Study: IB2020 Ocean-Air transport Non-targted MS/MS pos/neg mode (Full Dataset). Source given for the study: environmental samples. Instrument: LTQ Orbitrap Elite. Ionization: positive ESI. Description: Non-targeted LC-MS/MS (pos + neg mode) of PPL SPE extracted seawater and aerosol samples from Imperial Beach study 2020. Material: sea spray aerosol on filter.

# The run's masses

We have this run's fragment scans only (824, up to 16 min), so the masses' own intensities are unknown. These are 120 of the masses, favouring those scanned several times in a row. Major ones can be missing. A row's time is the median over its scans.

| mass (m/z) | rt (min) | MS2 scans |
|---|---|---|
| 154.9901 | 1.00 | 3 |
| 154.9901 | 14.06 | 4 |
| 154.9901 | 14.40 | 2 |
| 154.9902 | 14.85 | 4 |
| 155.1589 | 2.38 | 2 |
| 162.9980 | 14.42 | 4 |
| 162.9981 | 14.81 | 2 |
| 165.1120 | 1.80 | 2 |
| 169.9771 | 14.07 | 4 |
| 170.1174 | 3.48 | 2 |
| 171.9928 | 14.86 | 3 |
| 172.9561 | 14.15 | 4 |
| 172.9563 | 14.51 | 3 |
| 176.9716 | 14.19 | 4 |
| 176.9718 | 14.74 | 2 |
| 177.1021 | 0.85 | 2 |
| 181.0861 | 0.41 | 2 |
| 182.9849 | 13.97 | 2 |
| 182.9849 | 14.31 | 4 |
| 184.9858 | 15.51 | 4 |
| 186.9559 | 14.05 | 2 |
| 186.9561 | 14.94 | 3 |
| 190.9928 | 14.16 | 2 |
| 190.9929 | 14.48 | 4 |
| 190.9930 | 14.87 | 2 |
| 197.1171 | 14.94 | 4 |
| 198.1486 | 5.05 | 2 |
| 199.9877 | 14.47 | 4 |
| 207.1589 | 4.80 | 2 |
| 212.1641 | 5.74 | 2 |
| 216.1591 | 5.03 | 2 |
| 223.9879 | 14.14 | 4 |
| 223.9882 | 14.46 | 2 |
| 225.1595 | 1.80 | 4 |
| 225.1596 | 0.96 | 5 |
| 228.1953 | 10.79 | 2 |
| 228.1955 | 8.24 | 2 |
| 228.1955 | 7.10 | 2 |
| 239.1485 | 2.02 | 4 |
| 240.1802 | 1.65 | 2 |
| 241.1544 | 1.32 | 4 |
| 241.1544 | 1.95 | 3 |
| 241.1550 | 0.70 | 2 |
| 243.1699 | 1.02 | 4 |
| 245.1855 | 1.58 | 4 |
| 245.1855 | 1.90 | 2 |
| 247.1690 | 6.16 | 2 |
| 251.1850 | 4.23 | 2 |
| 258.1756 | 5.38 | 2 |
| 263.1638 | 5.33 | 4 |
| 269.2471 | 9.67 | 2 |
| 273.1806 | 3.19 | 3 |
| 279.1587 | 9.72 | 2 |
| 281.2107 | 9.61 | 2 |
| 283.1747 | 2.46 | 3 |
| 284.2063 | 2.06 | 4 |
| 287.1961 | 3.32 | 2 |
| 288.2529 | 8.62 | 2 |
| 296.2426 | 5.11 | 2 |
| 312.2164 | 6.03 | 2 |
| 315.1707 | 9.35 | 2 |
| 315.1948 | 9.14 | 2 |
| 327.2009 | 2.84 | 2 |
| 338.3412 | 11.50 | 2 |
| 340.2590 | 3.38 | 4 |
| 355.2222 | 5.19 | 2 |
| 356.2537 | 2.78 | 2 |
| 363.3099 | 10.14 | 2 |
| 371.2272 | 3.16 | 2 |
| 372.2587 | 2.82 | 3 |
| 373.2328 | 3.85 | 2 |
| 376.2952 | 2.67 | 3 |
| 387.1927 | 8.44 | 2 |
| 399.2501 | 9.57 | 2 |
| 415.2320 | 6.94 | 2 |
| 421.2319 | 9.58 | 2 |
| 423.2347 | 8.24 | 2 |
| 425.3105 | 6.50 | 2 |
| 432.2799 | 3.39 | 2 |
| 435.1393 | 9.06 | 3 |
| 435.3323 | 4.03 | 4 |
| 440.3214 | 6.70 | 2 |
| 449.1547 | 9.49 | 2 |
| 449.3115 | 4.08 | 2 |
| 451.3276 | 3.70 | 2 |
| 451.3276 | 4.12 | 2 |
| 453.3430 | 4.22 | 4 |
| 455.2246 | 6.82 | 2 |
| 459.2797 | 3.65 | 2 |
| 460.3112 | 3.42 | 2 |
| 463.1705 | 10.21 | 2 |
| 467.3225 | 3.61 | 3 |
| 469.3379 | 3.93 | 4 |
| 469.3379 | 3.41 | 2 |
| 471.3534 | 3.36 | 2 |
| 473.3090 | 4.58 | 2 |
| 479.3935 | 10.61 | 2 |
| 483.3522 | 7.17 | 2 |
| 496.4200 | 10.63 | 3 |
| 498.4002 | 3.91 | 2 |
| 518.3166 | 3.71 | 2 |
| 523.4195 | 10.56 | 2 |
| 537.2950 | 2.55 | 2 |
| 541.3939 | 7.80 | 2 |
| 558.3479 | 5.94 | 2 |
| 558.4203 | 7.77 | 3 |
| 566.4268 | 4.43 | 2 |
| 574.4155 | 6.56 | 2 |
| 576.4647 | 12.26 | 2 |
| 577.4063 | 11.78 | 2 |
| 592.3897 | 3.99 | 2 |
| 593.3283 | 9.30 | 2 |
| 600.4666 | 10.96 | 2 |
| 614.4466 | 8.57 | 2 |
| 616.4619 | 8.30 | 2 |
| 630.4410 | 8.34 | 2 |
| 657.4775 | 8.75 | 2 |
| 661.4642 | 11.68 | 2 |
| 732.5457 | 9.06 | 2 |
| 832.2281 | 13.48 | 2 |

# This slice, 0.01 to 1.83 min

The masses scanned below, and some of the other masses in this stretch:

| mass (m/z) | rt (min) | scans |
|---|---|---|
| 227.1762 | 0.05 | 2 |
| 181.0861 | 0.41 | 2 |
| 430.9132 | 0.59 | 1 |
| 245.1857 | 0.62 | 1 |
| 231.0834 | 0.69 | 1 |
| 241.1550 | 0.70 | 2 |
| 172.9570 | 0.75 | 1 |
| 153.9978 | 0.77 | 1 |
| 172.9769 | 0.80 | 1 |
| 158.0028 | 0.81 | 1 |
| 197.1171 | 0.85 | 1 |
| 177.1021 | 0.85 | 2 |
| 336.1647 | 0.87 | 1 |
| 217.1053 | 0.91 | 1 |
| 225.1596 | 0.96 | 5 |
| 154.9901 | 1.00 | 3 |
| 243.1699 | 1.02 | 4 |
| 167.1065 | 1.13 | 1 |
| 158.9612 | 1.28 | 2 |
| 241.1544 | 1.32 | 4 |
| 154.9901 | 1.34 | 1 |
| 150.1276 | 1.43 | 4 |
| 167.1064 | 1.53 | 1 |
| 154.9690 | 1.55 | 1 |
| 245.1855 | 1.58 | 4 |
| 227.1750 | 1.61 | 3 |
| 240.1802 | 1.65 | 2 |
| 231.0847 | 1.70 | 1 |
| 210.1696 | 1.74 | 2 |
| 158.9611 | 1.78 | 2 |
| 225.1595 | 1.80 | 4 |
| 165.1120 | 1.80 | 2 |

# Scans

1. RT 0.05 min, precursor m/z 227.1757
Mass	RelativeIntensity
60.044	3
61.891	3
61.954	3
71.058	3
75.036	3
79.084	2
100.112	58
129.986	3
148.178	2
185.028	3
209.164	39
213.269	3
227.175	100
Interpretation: The ion is C12H23N2O2+. A better scan would help confirm this.
Peak assignments:
227.175 = precursor
209.164 = C12H21N2O+
100.112 = C6H14N+
60.044 = C2H6NO+
Structure candidates for C12H22N2O2 [M+H]+, most likely first:
1,8-diazacyclotetradecane-2,7-dione, O=C1CCCCC(=O)NCCCCCCN1: 16%
none of these: 84%

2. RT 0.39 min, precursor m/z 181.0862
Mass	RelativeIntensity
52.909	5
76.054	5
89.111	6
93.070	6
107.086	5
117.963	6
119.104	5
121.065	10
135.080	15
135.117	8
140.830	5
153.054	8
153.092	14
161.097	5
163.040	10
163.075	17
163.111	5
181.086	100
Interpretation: The ion is C10H13O3+. A better scan would help confirm this.

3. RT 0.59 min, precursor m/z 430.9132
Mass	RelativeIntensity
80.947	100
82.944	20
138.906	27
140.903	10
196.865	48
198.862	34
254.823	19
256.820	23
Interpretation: Likely salt cluster ion.

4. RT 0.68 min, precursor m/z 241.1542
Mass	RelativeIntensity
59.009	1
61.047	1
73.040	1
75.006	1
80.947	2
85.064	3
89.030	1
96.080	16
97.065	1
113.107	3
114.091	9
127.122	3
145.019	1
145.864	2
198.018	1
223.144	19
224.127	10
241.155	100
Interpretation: Ion C12H21N2O3+, likely [M+H]+ of C12H20N2O3; structure open.
Peak assignments:
241.155 = precursor
224.127 = C12H18NO3+
223.144 = C12H19N2O2+
127.122 = C7H15N2+
114.091 = C6H12NO+
113.107 = C6H13N2+
97.065 = C6H9O+
96.080 = C6H10N+
85.064 = C5H9O+
73.040 = C2H5N2O+

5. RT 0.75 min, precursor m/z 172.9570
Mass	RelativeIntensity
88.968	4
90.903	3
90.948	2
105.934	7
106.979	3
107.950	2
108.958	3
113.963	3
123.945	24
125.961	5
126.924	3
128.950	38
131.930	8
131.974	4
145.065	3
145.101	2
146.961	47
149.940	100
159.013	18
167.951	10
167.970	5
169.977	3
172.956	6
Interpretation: Likely inorganic or metal-containing ion.

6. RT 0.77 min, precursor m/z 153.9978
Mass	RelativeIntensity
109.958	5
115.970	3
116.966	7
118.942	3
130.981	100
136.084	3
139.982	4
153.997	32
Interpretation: Likely inorganic or metal-containing ion.

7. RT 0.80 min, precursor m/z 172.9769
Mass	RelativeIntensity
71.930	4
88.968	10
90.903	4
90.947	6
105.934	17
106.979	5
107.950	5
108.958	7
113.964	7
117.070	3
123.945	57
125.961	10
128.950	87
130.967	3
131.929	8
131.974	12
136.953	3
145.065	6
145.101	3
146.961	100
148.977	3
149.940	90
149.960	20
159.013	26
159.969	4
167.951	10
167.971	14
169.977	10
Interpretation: Likely inorganic or metal-containing ion.

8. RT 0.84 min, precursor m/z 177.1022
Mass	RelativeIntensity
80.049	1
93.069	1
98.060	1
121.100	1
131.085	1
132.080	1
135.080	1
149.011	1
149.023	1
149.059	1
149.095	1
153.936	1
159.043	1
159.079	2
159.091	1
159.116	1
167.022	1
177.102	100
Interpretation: Ion formula probably C10H13N2O+.

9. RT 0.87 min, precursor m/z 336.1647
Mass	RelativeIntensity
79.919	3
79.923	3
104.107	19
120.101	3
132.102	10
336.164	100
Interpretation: Ion formula probably C14H26NO8+.
Peak assignments:
336.164 = precursor
132.102 = C6H14NO2+
120.101 = C5H14NO2+
104.107 = C5H14NO+

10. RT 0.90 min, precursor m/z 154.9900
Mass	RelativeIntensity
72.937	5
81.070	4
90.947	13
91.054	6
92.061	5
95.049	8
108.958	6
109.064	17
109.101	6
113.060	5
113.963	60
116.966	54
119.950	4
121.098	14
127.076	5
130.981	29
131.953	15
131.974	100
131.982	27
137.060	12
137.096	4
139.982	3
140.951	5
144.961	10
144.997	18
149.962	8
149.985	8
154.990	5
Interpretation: Likely inorganic or metal-containing ion.

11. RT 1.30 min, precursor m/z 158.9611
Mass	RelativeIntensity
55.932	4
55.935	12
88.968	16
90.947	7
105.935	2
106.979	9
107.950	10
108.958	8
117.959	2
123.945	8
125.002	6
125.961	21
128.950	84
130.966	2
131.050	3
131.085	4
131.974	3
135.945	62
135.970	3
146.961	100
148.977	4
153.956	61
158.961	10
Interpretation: Likely inorganic or metal-containing ion.

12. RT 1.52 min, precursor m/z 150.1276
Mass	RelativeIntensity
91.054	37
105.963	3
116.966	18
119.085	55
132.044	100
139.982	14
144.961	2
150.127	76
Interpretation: The ion is C10H16N+.

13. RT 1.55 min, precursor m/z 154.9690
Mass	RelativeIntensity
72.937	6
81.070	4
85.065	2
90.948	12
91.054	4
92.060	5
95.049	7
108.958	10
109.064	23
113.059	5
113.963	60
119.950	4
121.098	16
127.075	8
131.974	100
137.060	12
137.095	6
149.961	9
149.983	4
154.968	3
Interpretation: Likely inorganic or metal-containing ion.

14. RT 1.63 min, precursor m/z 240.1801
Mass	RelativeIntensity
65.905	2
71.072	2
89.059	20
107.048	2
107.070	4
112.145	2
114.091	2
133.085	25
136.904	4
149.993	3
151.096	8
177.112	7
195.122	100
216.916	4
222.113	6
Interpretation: [M+NH4]+ of C10H22O5, probably 3,6,9,12-Tetraoxatetradecan-1-ol, CCOCCOCCOCCOCCO. Class: Organooxygen compounds.
Peak assignments:
195.122 = C8H19O5+
177.112 = C8H17O4+
151.096 = C6H15O4+
107.070 = C4H11O3+
89.059 = C4H9O2+
Structure candidates for C10H22O5 [M+NH4]+, most likely first:
3,6,9,12-Tetraoxatetradecan-1-ol, CCOCCOCCOCCOCCO: 72%
none of these: 28%

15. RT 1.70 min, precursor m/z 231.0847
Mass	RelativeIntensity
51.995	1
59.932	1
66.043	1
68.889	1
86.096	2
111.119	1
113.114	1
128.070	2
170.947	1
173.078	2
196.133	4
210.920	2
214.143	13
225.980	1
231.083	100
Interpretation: Likely inorganic or metal-containing ion. A better scan would help confirm this.

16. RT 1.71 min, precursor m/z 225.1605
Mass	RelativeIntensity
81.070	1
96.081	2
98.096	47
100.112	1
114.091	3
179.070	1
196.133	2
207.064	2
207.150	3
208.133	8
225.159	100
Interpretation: Ion C12H21N2O2+, likely [M+H]+ of C12H20N2O2; structure open.
Peak assignments:
225.159 = precursor
208.133 = C12H18NO2+
114.091 = C6H12NO+
98.096 = C6H12N+
96.081 = C6H10N+

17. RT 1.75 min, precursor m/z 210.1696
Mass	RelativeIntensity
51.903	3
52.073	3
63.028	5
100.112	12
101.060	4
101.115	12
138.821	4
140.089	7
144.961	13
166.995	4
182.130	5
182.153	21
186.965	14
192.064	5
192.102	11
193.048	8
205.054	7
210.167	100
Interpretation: Not annotated.

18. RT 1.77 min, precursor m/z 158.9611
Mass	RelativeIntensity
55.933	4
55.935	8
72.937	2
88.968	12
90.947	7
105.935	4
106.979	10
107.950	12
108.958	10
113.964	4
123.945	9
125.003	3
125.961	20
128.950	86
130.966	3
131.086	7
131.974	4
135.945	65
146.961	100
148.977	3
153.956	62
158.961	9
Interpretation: Likely inorganic or metal-containing ion.

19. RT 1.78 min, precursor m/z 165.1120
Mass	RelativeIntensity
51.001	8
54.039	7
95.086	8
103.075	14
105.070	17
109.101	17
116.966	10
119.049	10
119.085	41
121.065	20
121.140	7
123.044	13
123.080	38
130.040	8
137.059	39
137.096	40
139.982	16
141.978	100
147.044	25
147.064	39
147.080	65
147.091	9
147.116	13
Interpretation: The ion is C7H17O4+. A better scan would help confirm this.

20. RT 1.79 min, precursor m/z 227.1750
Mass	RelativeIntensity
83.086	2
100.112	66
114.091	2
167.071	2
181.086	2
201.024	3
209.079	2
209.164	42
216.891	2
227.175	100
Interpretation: [M+H]+ of C12H22N2O2; best candidate, uncertain: 1,8-diazacyclotetradecane-2,7-dione, O=C1CCCCC(=O)NCCCCCCN1.
Peak assignments:
227.175 = precursor
209.164 = C12H21N2O+
100.112 = C6H14N+
Structure candidates for C12H22N2O2 [M+H]+, most likely first:
1,8-diazacyclotetradecane-2,7-dione, O=C1CCCCC(=O)NCCCCCCN1: 62%
none of these: 38%

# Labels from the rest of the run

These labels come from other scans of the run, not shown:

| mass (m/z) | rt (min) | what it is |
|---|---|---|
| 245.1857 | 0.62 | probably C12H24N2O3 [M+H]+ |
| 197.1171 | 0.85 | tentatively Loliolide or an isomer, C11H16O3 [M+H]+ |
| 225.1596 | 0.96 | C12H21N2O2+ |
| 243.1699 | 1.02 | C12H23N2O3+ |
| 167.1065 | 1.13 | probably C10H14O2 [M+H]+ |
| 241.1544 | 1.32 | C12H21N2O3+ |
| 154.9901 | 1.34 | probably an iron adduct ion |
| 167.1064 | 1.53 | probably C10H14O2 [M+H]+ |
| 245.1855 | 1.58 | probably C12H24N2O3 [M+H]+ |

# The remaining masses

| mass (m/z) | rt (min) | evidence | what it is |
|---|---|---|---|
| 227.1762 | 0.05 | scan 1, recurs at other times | probably C12H23N2O2+ (perhaps background, or a peak's tail) |
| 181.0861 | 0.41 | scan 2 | probably C10H13O3+ |
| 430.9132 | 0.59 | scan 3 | probably a salt cluster ion |
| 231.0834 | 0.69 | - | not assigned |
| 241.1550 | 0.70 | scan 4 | probably C12H20N2O3 [M+H]+ |
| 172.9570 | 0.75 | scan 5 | probably an inorganic or metal-containing ion |
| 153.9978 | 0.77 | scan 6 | probably an inorganic or metal-containing ion |
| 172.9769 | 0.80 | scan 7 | probably an inorganic or metal-containing ion |
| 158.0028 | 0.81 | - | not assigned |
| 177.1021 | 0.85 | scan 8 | tentatively C10H13N2O+ |
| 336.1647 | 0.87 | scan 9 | tentatively C14H26NO8+ |
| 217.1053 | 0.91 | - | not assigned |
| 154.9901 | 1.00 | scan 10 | probably an inorganic or metal-containing ion |
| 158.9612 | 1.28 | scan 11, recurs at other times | probably an inorganic or metal-containing ion (perhaps background, or a peak's tail) |
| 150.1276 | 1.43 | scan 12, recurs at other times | probably C10H16N+ (perhaps background, or a peak's tail) |
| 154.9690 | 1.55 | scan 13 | probably an inorganic or metal-containing ion |
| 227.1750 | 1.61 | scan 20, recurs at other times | tentatively 1,8-diazacyclotetradecane-2,7-dione, C12H22N2O2 [M+H]+, usually a lab contaminant (perhaps background, or a peak's tail) |
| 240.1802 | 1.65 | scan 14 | likely 3,6,9,12-Tetraoxatetradecan-1-ol, C10H22O5 [M+NH4]+, usually a lab contaminant |
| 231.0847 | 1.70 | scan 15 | probably an inorganic or metal-containing ion |
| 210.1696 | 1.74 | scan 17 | not assigned |
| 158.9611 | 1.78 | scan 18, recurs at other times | probably an inorganic or metal-containing ion (perhaps background, or a peak's tail) |
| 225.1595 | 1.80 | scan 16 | probably C12H20N2O2 [M+H]+ |
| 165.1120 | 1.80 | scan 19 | probably C7H17O4+ |